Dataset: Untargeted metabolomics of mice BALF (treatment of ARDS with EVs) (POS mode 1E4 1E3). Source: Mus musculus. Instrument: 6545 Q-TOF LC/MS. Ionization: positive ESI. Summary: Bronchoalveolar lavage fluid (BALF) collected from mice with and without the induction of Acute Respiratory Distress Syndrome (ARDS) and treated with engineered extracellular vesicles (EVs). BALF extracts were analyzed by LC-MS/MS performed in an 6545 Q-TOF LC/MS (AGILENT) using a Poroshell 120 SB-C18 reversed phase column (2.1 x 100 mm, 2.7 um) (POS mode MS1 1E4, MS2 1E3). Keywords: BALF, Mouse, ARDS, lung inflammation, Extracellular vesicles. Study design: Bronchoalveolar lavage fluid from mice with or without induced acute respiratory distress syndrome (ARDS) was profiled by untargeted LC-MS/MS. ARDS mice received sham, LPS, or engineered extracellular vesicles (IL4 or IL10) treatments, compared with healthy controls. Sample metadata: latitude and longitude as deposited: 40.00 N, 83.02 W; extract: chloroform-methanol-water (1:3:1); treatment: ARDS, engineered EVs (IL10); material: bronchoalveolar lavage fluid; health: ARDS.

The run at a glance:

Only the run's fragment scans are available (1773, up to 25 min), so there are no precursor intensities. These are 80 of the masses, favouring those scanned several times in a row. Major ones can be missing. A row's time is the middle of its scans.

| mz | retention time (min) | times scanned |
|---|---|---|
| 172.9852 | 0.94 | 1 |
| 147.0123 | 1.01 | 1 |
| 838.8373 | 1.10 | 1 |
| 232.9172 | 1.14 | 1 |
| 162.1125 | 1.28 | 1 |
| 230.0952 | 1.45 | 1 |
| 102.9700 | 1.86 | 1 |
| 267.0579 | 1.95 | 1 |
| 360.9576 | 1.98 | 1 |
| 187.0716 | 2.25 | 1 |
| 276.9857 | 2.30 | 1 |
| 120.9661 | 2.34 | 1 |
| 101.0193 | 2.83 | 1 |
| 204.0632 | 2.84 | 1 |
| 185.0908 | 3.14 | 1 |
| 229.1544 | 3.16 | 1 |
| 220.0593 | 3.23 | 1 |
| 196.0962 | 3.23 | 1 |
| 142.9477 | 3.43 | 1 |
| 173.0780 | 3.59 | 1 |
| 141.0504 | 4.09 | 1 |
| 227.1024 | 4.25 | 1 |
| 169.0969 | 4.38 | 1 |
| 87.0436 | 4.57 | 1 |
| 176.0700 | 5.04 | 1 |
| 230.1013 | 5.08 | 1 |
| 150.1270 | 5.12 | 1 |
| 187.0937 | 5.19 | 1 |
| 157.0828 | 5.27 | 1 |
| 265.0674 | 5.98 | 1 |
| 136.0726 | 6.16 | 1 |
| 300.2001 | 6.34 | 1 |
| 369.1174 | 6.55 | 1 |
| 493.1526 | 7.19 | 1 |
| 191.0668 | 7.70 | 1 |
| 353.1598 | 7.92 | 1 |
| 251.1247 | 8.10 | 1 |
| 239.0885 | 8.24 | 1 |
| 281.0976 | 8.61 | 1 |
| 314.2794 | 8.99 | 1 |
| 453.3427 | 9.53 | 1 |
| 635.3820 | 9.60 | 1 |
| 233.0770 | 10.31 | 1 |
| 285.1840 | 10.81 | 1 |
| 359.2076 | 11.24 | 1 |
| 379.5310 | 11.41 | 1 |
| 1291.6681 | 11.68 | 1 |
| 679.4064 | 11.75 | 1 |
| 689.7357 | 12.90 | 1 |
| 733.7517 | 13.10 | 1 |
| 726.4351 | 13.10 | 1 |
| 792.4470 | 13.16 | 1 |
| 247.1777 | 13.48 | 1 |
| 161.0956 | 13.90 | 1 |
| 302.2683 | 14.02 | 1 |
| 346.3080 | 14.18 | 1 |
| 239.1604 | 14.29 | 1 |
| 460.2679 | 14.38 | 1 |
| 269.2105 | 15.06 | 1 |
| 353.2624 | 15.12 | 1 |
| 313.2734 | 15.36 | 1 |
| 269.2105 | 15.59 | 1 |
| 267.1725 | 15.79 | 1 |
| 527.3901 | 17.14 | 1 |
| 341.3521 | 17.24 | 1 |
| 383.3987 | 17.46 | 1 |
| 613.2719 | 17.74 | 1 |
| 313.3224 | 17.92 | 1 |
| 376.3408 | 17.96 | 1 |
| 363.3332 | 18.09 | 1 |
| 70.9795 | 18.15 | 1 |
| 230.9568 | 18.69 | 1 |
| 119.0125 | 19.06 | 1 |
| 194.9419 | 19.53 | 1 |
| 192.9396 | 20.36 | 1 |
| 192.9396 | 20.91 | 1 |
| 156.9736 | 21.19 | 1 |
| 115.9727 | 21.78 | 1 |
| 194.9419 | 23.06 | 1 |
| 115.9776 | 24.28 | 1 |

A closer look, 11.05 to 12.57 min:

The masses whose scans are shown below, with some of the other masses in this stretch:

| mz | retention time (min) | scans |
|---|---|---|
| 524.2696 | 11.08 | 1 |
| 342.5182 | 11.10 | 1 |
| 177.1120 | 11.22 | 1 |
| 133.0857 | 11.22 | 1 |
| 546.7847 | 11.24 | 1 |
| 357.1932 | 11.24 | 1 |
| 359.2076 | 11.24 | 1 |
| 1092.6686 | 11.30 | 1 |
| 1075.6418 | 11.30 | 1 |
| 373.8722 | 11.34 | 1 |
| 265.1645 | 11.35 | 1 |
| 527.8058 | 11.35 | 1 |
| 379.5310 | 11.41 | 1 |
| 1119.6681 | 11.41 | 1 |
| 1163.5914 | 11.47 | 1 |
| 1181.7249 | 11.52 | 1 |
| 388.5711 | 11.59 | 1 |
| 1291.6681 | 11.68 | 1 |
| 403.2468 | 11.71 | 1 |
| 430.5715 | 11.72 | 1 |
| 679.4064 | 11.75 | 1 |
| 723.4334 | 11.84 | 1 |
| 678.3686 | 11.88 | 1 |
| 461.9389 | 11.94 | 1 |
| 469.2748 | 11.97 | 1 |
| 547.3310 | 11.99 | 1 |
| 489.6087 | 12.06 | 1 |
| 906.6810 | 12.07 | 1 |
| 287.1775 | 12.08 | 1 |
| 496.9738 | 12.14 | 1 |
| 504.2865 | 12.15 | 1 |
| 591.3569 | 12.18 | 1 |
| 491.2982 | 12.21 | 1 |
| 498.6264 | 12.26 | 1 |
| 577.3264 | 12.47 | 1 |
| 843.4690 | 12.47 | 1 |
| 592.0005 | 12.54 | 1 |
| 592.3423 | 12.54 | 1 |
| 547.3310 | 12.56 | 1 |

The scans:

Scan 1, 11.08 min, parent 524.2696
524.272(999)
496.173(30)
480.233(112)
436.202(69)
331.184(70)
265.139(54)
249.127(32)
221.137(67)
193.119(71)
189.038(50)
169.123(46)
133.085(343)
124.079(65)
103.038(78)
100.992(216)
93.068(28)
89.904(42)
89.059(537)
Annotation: No confident formula. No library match.

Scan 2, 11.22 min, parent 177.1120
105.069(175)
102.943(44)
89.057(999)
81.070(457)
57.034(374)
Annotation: Composition C8H17O4+; not identified further. Estimated probability 0.99.
Fragment ions:
m/z 105.069 C8H9+
m/z 81.070 C6H9+
m/z 57.034 C3H5O+

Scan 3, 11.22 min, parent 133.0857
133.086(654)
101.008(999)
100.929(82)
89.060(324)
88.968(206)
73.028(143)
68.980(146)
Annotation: No confident formula. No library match.

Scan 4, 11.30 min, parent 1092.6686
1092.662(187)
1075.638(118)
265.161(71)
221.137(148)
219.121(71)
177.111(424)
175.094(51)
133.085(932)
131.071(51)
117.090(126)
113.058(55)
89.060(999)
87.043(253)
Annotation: Tentatively OCCOCCOCCOCCOCCOCCOCCOCCOCCOCCOCCOCCOCCOCCOCCOCCOCCOCCOCCOCCOCCOCCOCCOCCO (C48H98O25, [M+NH4]+). Estimated probability 0.68.
Ranked candidates for C48H98O25 [M+NH4]+:
OCCOCCOCCOCCOCCOCCOCCOCCOCCOCCOCCOCCOCCOCCOCCOCCOCCOCCOCCOCCOCCOCCOCCOCCO: 0.68
not listed: 0.32
Fragment ions:
m/z 1092.662 C48H102NO25+ precursor
m/z 1075.638 C48H99O25+
m/z 221.137 C10H21O5+
m/z 219.121 C10H19O5+
m/z 177.111 C8H17O4+
m/z 133.085 C6H13O3+
m/z 131.071 C6H11O3+
m/z 117.090 C6H13O2+
m/z 89.060 C4H9O2+
m/z 87.043 C4H7O2+

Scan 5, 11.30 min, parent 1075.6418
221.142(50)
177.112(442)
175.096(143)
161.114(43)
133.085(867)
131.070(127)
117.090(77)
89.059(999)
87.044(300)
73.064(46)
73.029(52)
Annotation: Elutes with scan 4, and the two masses fit one molecule, C48H98O25, as [M+NH4]+ there and [M+H]+ here. So this ion is probably C48H99O25+.
Fragment ions:
m/z 177.112 C8H17O4+
m/z 175.096 C8H15O4+
m/z 133.085 C6H13O3+
m/z 131.070 C6H11O3+
m/z 117.090 C6H13O2+
m/z 89.059 C4H9O2+
m/z 87.044 C4H7O2+
m/z 73.064 C4H9O+
m/z 73.029 C3H5O2+

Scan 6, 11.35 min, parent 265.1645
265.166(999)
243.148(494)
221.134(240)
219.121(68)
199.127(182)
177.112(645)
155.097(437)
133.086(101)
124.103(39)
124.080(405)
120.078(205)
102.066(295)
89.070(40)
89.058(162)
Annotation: Tentatively 18-Crown-6, C1COCCOCCOCCOCCOCCO1 (C12H24O6, [M+H]+).

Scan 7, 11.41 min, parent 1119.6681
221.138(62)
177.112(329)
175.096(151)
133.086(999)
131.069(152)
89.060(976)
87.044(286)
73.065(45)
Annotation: Ion formula probably C50H103O26+. Another ion of the same compound would help confirm this. Estimated probability 0.60.
Fragment ions:
m/z 221.138 C10H21O5+
m/z 177.112 C8H17O4+
m/z 175.096 C8H15O4+
m/z 133.086 C6H13O3+
m/z 131.069 C6H11O3+
m/z 89.060 C4H9O2+
m/z 87.044 C4H7O2+
m/z 73.065 C4H9O+

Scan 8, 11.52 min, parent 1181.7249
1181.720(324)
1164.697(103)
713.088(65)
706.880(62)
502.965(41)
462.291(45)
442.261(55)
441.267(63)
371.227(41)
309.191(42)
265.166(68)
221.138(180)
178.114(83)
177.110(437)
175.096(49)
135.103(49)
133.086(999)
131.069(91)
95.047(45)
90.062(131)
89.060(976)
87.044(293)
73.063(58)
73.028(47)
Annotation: Neutral losses: NH3 to 1164.697. No confident formula. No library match.

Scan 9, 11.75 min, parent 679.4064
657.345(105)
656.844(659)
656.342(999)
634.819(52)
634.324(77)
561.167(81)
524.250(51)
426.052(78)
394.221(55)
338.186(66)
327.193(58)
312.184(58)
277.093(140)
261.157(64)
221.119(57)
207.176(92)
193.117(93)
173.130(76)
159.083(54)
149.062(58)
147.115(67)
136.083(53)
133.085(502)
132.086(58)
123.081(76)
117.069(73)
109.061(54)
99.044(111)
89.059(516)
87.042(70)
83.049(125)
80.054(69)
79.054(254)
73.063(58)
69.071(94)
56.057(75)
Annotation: Ion formula probably C30H63O16+. Some main peaks are unassigned, so the spectrum may be mixed.

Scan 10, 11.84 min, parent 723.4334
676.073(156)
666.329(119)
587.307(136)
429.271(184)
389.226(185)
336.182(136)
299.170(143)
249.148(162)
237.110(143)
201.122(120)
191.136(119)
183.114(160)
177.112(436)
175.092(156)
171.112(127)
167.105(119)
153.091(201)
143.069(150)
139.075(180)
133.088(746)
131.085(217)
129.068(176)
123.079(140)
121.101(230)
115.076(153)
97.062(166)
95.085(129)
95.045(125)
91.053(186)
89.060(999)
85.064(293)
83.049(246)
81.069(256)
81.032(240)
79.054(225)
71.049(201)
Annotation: Likely HO-PEG16-OH, OCCOCCOCCOCCOCCOCCOCCOCCOCCOCCOCCOCCOCCOCCOCCOCCO (C32H66O17, [M+H]+). Estimated probability 0.82.
Ranked candidates for C32H66O17 [M+H]+:
HO-PEG16-OH, OCCOCCOCCOCCOCCOCCOCCOCCOCCOCCOCCOCCOCCOCCOCCOCCO: 0.82
not listed: 0.18
Fragment ions:
m/z 429.271 C19H41O10+ (piece *COCCOCCOCCOCCOCCOCCOCCOCCOCCO)
m/z 389.226 C30H29+
m/z 299.170 C12H27O8+
m/z 249.148 C15H21O3+
m/z 237.110 C13H17O4+
m/z 177.112 C8H17O4+ (piece *CCOCCOCCOCCO)
m/z 167.105 C10H15O2+
m/z 153.091 C9H13O2+
m/z 143.069 C7H11O3+
m/z 139.075 C8H11O2+
m/z 131.085 C10H11+
m/z 129.068 C10H9+
m/z 121.101 C9H13+
m/z 115.076 C6H11O2+
m/z 95.085 C7H11+
m/z 91.053 C7H7+
m/z 89.060 C4H9O2+ (piece *CCOCCO)
m/z 85.064 C5H9O+
m/z 83.049 C5H7O+
m/z 81.069 C6H9+
m/z 81.032 C5H5O+
m/z 79.054 C6H7+
m/z 71.049 C4H7O+

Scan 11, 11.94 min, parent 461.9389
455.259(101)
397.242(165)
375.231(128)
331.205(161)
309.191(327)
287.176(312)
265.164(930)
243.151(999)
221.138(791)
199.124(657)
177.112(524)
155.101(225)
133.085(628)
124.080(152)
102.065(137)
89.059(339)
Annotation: No confident formula. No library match.

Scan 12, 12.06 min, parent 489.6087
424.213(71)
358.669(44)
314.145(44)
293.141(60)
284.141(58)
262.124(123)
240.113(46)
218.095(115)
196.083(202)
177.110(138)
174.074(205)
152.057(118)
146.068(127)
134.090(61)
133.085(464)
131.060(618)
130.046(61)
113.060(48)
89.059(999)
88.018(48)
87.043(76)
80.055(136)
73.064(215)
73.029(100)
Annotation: No confident formula. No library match.

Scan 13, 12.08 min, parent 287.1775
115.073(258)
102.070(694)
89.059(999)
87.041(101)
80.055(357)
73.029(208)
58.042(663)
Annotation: No confident formula. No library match.

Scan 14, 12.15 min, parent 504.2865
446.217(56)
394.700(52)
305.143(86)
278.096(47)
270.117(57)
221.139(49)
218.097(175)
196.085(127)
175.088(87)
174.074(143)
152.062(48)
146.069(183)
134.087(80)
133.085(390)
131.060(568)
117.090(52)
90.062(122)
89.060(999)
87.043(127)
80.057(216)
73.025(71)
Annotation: No confident formula. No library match.

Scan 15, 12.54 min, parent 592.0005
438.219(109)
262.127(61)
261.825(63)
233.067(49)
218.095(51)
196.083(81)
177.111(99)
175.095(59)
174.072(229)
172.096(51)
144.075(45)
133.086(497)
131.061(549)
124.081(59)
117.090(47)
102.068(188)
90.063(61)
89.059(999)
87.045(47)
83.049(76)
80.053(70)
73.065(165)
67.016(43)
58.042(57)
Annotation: No confident formula. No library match.

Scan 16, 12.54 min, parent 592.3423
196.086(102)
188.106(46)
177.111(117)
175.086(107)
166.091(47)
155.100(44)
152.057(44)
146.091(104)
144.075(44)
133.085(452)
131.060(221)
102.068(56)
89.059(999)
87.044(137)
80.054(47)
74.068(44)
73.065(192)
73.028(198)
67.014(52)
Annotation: No confident formula. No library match.

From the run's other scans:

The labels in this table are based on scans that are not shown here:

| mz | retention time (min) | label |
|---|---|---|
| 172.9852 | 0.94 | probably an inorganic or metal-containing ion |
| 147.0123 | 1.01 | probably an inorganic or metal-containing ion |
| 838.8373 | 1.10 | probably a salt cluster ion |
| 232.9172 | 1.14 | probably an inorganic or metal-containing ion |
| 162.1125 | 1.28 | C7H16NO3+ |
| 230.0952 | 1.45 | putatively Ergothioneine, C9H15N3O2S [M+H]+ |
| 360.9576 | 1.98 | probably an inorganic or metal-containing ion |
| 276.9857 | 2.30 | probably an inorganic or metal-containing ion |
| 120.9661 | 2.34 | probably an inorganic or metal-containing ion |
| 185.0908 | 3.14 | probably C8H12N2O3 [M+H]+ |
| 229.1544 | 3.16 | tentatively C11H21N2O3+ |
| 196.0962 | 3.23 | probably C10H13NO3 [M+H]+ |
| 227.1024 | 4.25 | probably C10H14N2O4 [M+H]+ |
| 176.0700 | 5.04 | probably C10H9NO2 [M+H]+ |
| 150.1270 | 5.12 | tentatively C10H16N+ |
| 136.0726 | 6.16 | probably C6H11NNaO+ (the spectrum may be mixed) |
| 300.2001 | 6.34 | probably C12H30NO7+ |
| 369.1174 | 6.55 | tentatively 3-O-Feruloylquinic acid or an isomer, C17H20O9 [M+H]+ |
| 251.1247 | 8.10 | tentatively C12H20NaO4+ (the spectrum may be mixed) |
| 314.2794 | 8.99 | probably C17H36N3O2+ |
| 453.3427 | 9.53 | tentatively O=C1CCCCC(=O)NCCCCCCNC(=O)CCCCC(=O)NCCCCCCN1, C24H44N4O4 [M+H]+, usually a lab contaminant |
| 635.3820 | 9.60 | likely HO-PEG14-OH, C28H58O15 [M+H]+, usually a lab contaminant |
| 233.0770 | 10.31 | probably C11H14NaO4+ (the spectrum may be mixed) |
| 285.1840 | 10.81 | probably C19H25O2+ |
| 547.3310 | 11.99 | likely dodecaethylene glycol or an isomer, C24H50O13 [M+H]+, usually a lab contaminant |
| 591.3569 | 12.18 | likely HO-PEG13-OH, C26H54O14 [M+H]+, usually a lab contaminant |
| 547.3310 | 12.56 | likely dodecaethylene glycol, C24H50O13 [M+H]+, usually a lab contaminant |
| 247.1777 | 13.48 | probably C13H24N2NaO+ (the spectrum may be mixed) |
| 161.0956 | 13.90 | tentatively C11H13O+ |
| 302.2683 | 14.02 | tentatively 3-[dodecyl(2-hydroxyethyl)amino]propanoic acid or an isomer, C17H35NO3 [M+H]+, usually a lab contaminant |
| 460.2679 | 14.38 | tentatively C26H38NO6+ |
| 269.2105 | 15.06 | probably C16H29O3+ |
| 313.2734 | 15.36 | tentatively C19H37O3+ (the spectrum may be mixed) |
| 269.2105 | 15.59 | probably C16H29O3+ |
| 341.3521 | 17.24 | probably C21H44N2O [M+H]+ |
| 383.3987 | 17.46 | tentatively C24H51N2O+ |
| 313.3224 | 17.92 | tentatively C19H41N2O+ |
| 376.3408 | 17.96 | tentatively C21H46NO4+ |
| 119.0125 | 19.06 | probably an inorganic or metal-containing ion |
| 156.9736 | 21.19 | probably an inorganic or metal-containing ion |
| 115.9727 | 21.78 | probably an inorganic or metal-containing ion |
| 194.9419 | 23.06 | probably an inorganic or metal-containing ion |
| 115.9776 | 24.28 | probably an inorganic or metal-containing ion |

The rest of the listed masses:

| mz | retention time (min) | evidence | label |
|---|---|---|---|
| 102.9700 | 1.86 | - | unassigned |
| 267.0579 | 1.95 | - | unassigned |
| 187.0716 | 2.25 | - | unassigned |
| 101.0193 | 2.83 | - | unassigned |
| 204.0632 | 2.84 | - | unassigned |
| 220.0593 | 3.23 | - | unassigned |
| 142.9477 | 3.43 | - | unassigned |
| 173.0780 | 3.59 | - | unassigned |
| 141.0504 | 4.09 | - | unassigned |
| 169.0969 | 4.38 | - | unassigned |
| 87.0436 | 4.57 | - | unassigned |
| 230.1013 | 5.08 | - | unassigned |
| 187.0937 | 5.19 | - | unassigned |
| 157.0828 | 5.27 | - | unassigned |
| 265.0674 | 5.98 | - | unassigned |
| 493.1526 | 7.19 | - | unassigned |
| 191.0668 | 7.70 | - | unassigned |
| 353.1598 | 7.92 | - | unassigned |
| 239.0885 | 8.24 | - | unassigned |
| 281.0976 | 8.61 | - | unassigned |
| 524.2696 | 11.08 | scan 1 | unassigned |
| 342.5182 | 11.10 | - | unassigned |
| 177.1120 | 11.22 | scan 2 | C8H17O4+ |
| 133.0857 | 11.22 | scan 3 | unassigned |
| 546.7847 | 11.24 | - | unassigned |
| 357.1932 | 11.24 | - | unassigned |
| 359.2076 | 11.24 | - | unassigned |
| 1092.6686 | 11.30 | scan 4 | tentatively OCCOCCOCCOCCOCCOCCOCCOCCOCCOCCOCCOCCOCCOCCOCCOCCOCCOCCOCCOCCOCCOCCOCCOCCO, C48H98O25 [M+NH4]+, usually a lab contaminant |
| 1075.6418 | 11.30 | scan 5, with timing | probably [M+H]+ of the molecule that gives 1092.6686 (C48H98O25), usually a lab contaminant |
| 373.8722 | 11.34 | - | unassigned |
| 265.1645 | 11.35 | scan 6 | tentatively 18-Crown-6, C12H24O6 [M+H]+, usually a lab contaminant |
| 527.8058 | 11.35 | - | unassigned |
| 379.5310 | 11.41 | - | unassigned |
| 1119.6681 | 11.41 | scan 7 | tentatively C50H103O26+ |
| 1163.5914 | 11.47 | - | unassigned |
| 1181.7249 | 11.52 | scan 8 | unassigned |
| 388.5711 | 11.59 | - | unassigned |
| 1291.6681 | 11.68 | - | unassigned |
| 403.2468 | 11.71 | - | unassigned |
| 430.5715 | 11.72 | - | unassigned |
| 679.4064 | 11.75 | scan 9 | tentatively C30H63O16+ (the spectrum may be mixed) |
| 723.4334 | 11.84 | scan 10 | likely HO-PEG16-OH, C32H66O17 [M+H]+, usually a lab contaminant |
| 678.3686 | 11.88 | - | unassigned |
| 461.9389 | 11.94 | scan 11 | unassigned |
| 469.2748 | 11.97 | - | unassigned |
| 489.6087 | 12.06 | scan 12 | unassigned |
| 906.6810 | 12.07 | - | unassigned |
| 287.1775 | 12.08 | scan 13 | unassigned |
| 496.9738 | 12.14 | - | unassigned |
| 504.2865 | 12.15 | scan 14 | unassigned |
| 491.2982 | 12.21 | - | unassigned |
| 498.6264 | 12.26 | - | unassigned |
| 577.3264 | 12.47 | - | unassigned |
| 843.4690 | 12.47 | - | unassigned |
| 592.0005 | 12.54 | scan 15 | unassigned |
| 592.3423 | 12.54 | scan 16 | unassigned |
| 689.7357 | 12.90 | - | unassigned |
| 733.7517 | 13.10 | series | likely an ethoxylated polymer, one of a series 44.026 Da apart in neutral mass |
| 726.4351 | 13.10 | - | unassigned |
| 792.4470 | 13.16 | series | likely an ethoxylated polymer, one of a series 44.026 Da apart in neutral mass |
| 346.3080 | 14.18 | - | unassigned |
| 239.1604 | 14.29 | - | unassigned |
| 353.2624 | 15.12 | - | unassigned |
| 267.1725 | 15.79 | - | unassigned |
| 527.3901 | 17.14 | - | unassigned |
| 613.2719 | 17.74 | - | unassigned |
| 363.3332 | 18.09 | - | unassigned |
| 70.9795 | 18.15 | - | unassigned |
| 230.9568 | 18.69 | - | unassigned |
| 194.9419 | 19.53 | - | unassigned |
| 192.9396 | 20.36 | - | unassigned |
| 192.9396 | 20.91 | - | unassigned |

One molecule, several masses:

- At 11.30 min, 2 masses probably come from one molecule, tentatively OCCOCCOCCOCCOCCOCCOCCOCCOCCOCCOCCOCCOCCOCCOCCOCCOCCOCCOCCOCCOCCOCCOCCOCCO (C48H98O25), usually a lab contaminant: 1092.6686 [M+NH4]+ and 1075.6418 [M+H]+.